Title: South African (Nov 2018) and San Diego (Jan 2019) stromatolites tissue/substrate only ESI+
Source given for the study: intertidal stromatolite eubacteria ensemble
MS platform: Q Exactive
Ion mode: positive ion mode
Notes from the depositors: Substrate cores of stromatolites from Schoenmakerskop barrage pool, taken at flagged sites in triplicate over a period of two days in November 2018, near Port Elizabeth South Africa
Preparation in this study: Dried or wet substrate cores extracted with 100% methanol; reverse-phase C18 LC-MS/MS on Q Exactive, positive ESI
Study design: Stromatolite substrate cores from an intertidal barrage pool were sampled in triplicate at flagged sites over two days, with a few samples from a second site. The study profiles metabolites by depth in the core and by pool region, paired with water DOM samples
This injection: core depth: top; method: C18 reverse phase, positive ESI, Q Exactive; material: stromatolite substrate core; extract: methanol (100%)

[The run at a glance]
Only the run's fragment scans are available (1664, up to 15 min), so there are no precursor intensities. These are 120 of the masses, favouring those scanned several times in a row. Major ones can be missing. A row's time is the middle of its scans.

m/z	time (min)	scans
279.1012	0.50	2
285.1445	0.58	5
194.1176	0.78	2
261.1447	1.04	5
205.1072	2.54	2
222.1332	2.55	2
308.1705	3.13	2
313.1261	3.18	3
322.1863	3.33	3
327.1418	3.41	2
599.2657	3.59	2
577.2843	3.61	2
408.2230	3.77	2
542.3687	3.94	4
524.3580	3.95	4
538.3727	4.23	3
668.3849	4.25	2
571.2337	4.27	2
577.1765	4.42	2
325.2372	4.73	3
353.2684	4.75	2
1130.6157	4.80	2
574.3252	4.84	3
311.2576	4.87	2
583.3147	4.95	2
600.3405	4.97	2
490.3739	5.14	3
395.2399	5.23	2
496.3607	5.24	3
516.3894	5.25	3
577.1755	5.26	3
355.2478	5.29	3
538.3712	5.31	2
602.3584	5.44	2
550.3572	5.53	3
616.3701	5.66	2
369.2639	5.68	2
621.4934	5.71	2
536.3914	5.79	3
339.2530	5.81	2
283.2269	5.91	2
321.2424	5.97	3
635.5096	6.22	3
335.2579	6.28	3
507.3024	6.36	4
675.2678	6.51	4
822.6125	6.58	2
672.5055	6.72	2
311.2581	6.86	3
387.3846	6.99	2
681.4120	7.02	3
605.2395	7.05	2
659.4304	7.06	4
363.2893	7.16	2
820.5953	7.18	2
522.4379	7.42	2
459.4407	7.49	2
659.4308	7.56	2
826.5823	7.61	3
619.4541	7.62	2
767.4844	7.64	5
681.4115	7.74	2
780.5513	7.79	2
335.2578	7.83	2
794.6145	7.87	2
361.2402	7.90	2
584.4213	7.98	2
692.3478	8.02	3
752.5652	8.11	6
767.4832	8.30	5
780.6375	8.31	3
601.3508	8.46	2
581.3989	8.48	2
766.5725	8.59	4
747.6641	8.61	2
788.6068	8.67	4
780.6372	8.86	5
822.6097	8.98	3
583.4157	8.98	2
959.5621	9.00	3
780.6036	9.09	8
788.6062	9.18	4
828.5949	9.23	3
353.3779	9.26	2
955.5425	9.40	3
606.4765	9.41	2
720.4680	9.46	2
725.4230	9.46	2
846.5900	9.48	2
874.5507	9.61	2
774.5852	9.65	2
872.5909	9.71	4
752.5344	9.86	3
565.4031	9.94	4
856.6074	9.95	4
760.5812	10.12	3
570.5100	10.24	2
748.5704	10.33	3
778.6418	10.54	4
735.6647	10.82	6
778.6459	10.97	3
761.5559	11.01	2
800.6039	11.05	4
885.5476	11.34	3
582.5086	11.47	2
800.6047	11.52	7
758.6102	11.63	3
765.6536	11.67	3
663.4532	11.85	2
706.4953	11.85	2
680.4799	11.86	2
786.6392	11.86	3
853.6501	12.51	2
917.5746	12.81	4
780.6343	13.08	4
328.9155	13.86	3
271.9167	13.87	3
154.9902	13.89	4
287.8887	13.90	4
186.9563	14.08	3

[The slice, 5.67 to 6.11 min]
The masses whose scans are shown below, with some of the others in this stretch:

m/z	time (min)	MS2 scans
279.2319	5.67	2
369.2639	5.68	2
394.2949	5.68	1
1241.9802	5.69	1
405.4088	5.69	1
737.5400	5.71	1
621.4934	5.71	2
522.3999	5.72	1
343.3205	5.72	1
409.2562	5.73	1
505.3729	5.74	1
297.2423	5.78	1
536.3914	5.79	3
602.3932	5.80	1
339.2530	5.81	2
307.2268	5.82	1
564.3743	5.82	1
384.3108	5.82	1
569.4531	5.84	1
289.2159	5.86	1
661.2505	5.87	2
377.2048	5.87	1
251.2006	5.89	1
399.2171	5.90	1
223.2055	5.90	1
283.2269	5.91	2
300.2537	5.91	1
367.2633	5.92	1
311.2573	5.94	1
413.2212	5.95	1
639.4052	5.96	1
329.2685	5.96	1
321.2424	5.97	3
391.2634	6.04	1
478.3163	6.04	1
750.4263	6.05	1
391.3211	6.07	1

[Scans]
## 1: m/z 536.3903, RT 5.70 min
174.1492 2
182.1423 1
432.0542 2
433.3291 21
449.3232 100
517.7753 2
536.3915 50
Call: Best ion formula, uncertain: C29H55NNaO6+. This scan alone may not settle the call. (p = 0.58).
Annotated peaks: 433.3291: C25H46NaO4+ | 449.3232: C25H46NaO5+ | 536.3915: precursor

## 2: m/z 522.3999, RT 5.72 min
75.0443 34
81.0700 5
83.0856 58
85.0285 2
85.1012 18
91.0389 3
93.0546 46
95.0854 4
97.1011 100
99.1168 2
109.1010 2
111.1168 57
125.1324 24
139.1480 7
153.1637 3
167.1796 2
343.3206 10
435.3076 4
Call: A weak lead: MGMG O-18:1, C27H52O8, [M+NH4]+. (p = 0.73).
Annotated peaks: 75.0443: C3H7O2+ | 81.0700: C6H9+ | 83.0856: C6H11+ | 85.1012: C6H13+ | 93.0546: C3H9O3+ | 95.0854: C7H11+ | 97.1011: C7H13+ | 111.1168: C8H15+ | 125.1324: C9H17+ | 139.1480: C10H19+ | 343.3206: C21H43O3+

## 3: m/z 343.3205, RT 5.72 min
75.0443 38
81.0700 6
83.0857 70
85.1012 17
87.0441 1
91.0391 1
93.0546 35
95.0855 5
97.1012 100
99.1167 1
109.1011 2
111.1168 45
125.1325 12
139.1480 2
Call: Lipid MG O-18:1 (C21H42O3, [M+H]+); chains and positions are not fixed. (p = 0.99).
Annotated peaks: 75.0443: C3H7O2+ | 81.0700: C6H9+ | 83.0857: C6H11+ | 85.1012: C6H13+ | 93.0546: C3H9O3+ | 95.0855: C7H11+ | 97.1012: C7H13+ | 111.1168: C8H15+ | 125.1325: C9H17+

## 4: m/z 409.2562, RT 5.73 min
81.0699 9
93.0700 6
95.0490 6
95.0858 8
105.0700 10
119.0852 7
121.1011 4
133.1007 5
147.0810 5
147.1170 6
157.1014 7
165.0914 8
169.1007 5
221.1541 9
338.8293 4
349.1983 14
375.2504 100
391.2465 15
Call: Best ion formula, uncertain: C21H38NaO6+.

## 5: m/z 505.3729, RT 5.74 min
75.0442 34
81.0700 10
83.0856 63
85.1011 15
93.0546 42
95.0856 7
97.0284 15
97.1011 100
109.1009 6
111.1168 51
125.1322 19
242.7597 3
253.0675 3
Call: Appears at about the same time as scan 2, and together they fit one molecule, C27H52O8, as [M+NH4]+ there and [M+H]+ here. So this ion is probably C27H53O8+.
Annotated peaks: 75.0442: C3H7O2+ | 81.0700: C6H9+ | 83.0856: C6H11+ | 85.1011: C6H13+ | 93.0546: C3H9O3+ | 95.0856: C7H11+ | 97.0284: C5H5O2+ | 97.1011: C7H13+ | 109.1009: C8H13+ | 111.1168: C8H15+ | 125.1322: C9H17+

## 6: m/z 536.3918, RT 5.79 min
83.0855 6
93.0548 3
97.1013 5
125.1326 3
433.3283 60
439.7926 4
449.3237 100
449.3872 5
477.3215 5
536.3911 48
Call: Best ion formula, uncertain: C29H55NNaO6+. This scan alone may not settle the call. (p = 0.76).
Annotated peaks: 83.0855: C6H11+ | 97.1013: C7H13+ | 433.3283: C25H46NaO4+ | 449.3237: C25H46NaO5+ | 536.3911: precursor

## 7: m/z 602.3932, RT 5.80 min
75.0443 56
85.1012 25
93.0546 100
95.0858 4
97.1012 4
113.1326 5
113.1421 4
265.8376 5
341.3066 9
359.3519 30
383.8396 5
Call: Low-mass fragments fit 113.1326 C8H17+, 93.0546 C3H9O3+, 85.1012 C6H13+, 75.0443 C3H7O2+. No confident formula. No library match.

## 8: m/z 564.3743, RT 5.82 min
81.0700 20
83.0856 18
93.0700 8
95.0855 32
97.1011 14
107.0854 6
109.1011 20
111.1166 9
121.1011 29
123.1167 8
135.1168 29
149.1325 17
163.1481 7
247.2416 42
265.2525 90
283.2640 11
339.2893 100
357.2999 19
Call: Best ion formula, uncertain: C28H54NO10+. (p = 0.58).
Annotated peaks: 81.0700: C6H9+ | 83.0856: C6H11+ | 93.0700: C7H9+ | 95.0855: C7H11+ | 97.1011: C7H13+ | 107.0854: C8H11+ | 109.1011: C8H13+ | 111.1166: C8H15+ | 121.1011: C9H13+ | 123.1167: C9H15+ | 135.1168: C10H15+ | 149.1325: C11H17+ | 163.1481: C12H19+ | 247.2416: C18H31+ | 265.2525: C18H33O+ | 283.2640: C18H35O2+ | 339.2893: C21H39O3+ | 357.2999: C21H41O4+

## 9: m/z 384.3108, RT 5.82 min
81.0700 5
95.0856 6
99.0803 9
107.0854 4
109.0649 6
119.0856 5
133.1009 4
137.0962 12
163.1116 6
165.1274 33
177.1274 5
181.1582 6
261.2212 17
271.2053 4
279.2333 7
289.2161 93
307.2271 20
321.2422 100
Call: Ion C22H42NO4+, likely [M+NH4]+ of C22H38O4; structure open. (p = 0.95).
Annotated peaks: 81.0700: C6H9+ | 95.0856: C7H11+ | 99.0803: C6H11O+ | 109.0649: C7H9O+ | 119.0856: C9H11+ | 133.1009: C10H13+ | 137.0962: C9H13O+ | 163.1116: C11H15O+ | 165.1274: C11H17O+ | 177.1274: C12H17O+ | 181.1582: C12H21O+ | 271.2053: C19H27O+ | 289.2161: C19H29O2+ | 307.2271: C19H31O3+ | 321.2422: C20H33O3+

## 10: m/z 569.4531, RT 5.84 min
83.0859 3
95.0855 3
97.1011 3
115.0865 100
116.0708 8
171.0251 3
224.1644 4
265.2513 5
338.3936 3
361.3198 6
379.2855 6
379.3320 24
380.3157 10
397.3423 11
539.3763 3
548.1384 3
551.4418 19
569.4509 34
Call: Ion C32H61N2O6+, likely [M+H]+ of C32H60N2O6; structure open. (p = 0.94).
Annotated peaks: 115.0865: C5H11N2O+ | 116.0708: C5H10NO2+ | 361.3198: C23H41N2O+ | 379.2855: C23H39O4+ | 379.3320: C23H43N2O2+ | 380.3157: C23H42NO3+ | 397.3423: C23H45N2O3+ | 551.4418: C32H59N2O5+ | 569.4509: precursor

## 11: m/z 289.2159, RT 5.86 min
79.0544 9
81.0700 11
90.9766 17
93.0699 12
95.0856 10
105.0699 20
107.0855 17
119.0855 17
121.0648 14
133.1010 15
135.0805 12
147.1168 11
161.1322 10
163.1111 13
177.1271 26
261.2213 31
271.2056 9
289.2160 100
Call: Composition C19H29O2+; not identified further. (p = 1.00).
Annotated peaks: 79.0544: C6H7+ | 81.0700: C6H9+ | 93.0699: C7H9+ | 95.0856: C7H11+ | 105.0699: C8H9+ | 107.0855: C8H11+ | 119.0855: C9H11+ | 121.0648: C8H9O+ | 133.1010: C10H13+ | 135.0805: C9H11O+ | 147.1168: C11H15+ | 161.1322: C12H17+ | 163.1111: C11H15O+ | 177.1271: C12H17O+ | 261.2213: C18H29O+ | 271.2056: C19H27O+ | 289.2160: precursor

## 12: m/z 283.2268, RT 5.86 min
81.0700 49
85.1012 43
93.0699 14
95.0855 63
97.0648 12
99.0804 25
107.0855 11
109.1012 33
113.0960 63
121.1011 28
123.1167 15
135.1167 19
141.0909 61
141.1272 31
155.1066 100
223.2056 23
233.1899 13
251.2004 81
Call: Composition C17H31O3+; not identified further. (p = 1.00).
Annotated peaks: 81.0700: C6H9+ | 85.1012: C6H13+ | 93.0699: C7H9+ | 95.0855: C7H11+ | 97.0648: C6H9O+ | 99.0804: C6H11O+ | 107.0855: C8H11+ | 109.1012: C8H13+ | 113.0960: C7H13O+ | 121.1011: C9H13+ | 123.1167: C9H15+ | 135.1167: C10H15+ | 141.0909: C8H13O2+ | 141.1272: C9H17O+ | 155.1066: C9H15O2+ | 223.2056: C15H27O+ | 233.1899: C16H25O+ | 251.2004: C16H27O2+

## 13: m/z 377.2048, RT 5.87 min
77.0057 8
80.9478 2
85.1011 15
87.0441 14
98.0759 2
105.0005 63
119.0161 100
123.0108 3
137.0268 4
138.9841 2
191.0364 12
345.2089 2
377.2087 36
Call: Low-mass fragments fit 87.0441 C4H7O2+, 85.1011 C6H13+. No confident formula. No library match.

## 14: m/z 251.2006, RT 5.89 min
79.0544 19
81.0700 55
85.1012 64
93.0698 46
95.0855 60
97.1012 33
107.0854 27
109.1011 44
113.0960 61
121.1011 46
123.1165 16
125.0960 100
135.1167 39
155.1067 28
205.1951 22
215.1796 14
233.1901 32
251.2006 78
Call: Composition C16H27O2+; not identified further. (p = 1.00).
Annotated peaks: 79.0544: C6H7+ | 81.0700: C6H9+ | 85.1012: C6H13+ | 93.0698: C7H9+ | 95.0855: C7H11+ | 97.1012: C7H13+ | 107.0854: C8H11+ | 109.1011: C8H13+ | 113.0960: C7H13O+ | 121.1011: C9H13+ | 123.1165: C9H15+ | 125.0960: C8H13O+ | 135.1167: C10H15+ | 155.1067: C9H15O2+ | 205.1951: C15H25+ | 215.1796: C16H23+ | 233.1901: C16H25O+ | 251.2006: precursor

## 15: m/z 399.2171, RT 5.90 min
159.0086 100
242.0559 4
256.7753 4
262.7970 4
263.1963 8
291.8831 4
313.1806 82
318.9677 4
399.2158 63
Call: Best ion formula, uncertain: C19H36NaO5S+. (p = 0.71).
Annotated peaks: 313.1806: C15H30NaO3S+ | 399.2158: precursor

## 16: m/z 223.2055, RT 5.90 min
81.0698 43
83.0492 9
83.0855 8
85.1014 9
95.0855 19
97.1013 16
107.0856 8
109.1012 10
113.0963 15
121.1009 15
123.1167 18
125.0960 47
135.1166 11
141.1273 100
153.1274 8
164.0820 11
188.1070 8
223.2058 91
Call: Ion C15H27O+, likely [M+H]+ of C15H26O; structure open. (p = 0.92).
Annotated peaks: 81.0698: C6H9+ | 83.0492: C5H7O+ | 83.0855: C6H11+ | 85.1014: C6H13+ | 95.0855: C7H11+ | 97.1013: C7H13+ | 107.0856: C8H11+ | 109.1012: C8H13+ | 113.0963: C7H13O+ | 121.1009: C9H13+ | 123.1167: C9H15+ | 125.0960: C8H13O+ | 135.1166: C10H15+ | 141.1273: C9H17O+ | 153.1274: C10H17O+ | 223.2058: precursor

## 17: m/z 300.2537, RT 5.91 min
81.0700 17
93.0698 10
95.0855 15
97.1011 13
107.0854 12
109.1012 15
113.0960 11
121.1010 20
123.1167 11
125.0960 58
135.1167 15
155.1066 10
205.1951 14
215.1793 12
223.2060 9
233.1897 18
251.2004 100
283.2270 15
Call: Composition C17H34NO3+; not identified further. (p = 1.00).
Annotated peaks: 81.0700: C6H9+ | 93.0698: C7H9+ | 95.0855: C7H11+ | 97.1011: C7H13+ | 107.0854: C8H11+ | 109.1012: C8H13+ | 113.0960: C7H13O+ | 121.1010: C9H13+ | 123.1167: C9H15+ | 125.0960: C8H13O+ | 135.1167: C10H15+ | 155.1066: C9H15O2+ | 205.1951: C15H25+ | 215.1793: C16H23+ | 223.2060: C15H27O+ | 233.1897: C16H25O+ | 251.2004: C16H27O2+ | 283.2270: C17H31O3+

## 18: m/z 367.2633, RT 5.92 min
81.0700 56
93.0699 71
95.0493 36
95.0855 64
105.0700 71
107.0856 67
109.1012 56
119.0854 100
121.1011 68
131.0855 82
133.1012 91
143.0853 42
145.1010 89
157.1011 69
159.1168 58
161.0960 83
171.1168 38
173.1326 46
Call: Composition C25H35O2+; not identified further. (p = 0.99).
Annotated peaks: 81.0700: C6H9+ | 93.0699: C7H9+ | 95.0493: C6H7O+ | 95.0855: C7H11+ | 105.0700: C8H9+ | 107.0856: C8H11+ | 109.1012: C8H13+ | 119.0854: C9H11+ | 121.1011: C9H13+ | 131.0855: C10H11+ | 133.1012: C10H13+ | 143.0853: C11H11+ | 145.1010: C11H13+ | 157.1011: C12H13+ | 159.1168: C12H15+ | 161.0960: C11H13O+ | 171.1168: C13H15+ | 173.1326: C13H17+
Ranked candidates: CC(C=O)=CC=CC=C(C)C=CC=C(C)C=CC1C(C)=CC(O)CC1(C)C as [M+H]+, p=0.19 | CC(C=O)=CC=CC=C(C)C=CC=C(C)C=CC1(O)C(C)(C)CCCC1(C)O as [M+H-H2O]+, p=0.08 | other, p=0.73

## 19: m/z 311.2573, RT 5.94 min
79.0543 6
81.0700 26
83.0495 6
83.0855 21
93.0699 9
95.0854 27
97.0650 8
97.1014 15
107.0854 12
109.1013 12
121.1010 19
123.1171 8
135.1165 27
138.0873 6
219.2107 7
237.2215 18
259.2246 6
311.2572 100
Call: Composition C19H35O3+; not identified further. (p = 1.00).
Annotated peaks: 79.0543: C6H7+ | 81.0700: C6H9+ | 83.0495: C5H7O+ | 83.0855: C6H11+ | 93.0699: C7H9+ | 95.0854: C7H11+ | 97.0650: C6H9O+ | 97.1014: C7H13+ | 107.0854: C8H11+ | 109.1013: C8H13+ | 121.1010: C9H13+ | 123.1171: C9H15+ | 135.1165: C10H15+ | 219.2107: C16H27+ | 237.2215: C16H29O+ | 311.2572: precursor

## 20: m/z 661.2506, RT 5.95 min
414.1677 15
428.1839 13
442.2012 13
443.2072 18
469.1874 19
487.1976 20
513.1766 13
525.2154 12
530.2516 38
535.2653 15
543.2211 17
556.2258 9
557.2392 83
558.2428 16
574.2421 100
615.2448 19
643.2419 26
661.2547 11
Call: Best ion formula, uncertain: C34H37N4O10+. (p = 0.61). Likely class: Tetrapyrroles and derivatives.
Annotated peaks: 442.2012: C28H28NO4+ | 615.2448: C33H35N4O8+ | 643.2419: C34H35N4O9+ | 661.2547: precursor
Ranked candidates for C34H36N4O10 [M+H]+: Cc1c2[nH]c(c1CCC(=O)O)C=c1[nH]c(c(C)c1CCC(=O)O)=CC1=C(O)C(C)(CC(=O)O)C(=CC3=NC(=C2)C(C)(CC(=O)O)C3=O)N1, p=0.49 | other, p=0.51

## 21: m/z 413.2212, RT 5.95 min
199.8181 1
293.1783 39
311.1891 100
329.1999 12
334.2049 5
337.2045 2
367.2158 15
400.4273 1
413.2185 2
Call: Precursor loses CH2O2 to 367.2158. Candidate ion formulas, none certain: C27H29N2O2+, score 0.35; C19H33N4O4S+, score 0.26. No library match.

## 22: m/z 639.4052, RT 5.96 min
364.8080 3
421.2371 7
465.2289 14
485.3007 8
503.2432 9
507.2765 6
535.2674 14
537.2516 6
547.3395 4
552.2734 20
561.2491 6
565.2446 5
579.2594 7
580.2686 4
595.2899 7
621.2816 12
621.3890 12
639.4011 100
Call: Best ion formula, uncertain: C40H56NaO5+. Another ion of the same compound would help confirm this.

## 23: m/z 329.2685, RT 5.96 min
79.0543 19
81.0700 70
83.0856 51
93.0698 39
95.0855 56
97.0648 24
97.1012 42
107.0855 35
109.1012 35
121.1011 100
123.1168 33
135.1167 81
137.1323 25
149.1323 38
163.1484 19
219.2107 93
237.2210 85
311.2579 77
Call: Ion C19H37O4+, likely [M+H]+ of C19H36O4; structure open. (p = 0.99).
Annotated peaks: 79.0543: C6H7+ | 81.0700: C6H9+ | 83.0856: C6H11+ | 93.0698: C7H9+ | 95.0855: C7H11+ | 97.0648: C6H9O+ | 97.1012: C7H13+ | 107.0855: C8H11+ | 109.1012: C8H13+ | 121.1011: C9H13+ | 123.1168: C9H15+ | 135.1167: C10H15+ | 137.1323: C10H17+ | 149.1323: C11H17+ | 163.1484: C12H19+ | 219.2107: C16H27+ | 237.2210: C16H29O+ | 311.2579: C19H35O3+

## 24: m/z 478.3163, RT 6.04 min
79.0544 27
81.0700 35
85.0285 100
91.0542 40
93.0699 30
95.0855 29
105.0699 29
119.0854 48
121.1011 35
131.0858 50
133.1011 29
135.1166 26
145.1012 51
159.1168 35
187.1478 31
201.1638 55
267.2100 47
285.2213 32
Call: Ion C27H44NO6+, likely [M+NH4]+ of C27H40O6; structure open. (p = 0.99).
Annotated peaks: 79.0544: C6H7+ | 81.0700: C6H9+ | 85.0285: C4H5O2+ | 91.0542: C7H7+ | 93.0699: C7H9+ | 95.0855: C7H11+ | 105.0699: C8H9+ | 119.0854: C9H11+ | 121.1011: C9H13+ | 131.0858: C10H11+ | 133.1011: C10H13+ | 135.1166: C10H15+ | 145.1012: C11H13+ | 159.1168: C12H15+ | 187.1478: C14H19+ | 201.1638: C15H21+ | 267.2100: C20H27+ | 285.2213: C20H29O+

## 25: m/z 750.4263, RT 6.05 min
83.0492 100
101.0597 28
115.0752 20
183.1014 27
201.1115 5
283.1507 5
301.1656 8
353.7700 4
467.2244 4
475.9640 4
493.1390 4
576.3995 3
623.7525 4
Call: Best ion formula, uncertain: C36H64NO15+. Another ion of the same compound would help confirm this. (p = 0.73).
Annotated peaks: 83.0492: C5H7O+ | 101.0597: C5H9O2+ | 115.0752: C6H11O2+ | 183.1014: C10H15O3+ | 201.1115: C10H17O4+ | 301.1656: C15H25O6+

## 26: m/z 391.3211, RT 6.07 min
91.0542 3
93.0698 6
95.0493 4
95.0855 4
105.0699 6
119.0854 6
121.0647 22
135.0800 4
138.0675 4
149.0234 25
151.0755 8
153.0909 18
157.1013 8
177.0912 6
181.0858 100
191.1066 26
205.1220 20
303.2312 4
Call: Best ion formula, uncertain: C25H43O3+. (p = 0.59).
Annotated peaks: 93.0698: C7H9+ | 95.0493: C6H7O+ | 105.0699: C8H9+ | 119.0854: C9H11+ | 121.0647: C8H9O+ | 151.0755: C9H11O2+ | 153.0909: C9H13O2+ | 157.1013: C12H13+ | 177.0912: C11H13O2+ | 181.0858: C10H13O3+ | 191.1066: C12H15O2+ | 205.1220: C13H17O2+

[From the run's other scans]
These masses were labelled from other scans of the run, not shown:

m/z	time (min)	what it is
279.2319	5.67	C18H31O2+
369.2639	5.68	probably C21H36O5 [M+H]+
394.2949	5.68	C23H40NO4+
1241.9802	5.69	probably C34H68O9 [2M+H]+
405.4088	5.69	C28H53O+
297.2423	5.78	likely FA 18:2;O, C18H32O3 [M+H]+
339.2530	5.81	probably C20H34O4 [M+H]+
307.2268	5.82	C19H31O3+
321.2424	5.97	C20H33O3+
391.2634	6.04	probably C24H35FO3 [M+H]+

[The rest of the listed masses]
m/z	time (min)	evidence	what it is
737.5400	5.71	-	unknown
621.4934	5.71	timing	probably [M+H]+ of the molecule that gives 1241.9802 (C34H68O9)
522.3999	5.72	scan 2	tentatively MGMG O-18:1, C27H52O8 [M+NH4]+
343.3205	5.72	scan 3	MG O-18:1, C21H42O3 [M+H]+
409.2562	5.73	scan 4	tentatively C21H38NaO6+
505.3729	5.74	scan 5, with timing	probably [M+H]+ of the molecule that gives 522.3999 (tentatively MGMG O-18:1)
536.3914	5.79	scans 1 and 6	tentatively C29H55NNaO6+
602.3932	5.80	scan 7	unknown
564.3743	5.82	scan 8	tentatively C28H54NO10+
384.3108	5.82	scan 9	probably C22H38O4 [M+NH4]+
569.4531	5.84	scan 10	probably C32H60N2O6 [M+H]+
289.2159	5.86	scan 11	C19H29O2+
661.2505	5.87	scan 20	tentatively C34H37N4O10+
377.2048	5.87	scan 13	unknown
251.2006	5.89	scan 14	C16H27O2+
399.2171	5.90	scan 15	tentatively C19H36NaO5S+
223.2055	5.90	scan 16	probably C15H26O [M+H]+
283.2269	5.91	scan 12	C17H31O3+
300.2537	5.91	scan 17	C17H34NO3+
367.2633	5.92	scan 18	C25H35O2+
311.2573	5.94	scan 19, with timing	probably [M+H-H2O]+ of the molecule that gives 329.2685 (C19H36O4)
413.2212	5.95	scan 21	unknown
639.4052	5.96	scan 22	tentatively C40H56NaO5+
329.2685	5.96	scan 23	probably C19H36O4 [M+H]+
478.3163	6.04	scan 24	probably C27H40O6 [M+NH4]+
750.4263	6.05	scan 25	tentatively C36H64NO15+
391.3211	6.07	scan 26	tentatively C25H43O3+

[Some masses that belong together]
- At 5.69 min, 2 masses probably come from one molecule, C34H68O9: 1241.9802 [2M+H]+ and 621.4934 [M+H]+.
- At 5.72 min, 2 masses probably come from one molecule, tentatively MGMG O-18:1 (C27H52O8): 522.3999 [M+NH4]+ and 505.3729 [M+H]+.
- At 5.96 min, 2 masses probably come from one molecule, C19H36O4: 329.2685 [M+H]+ and 311.2573 [M+H-H2O]+.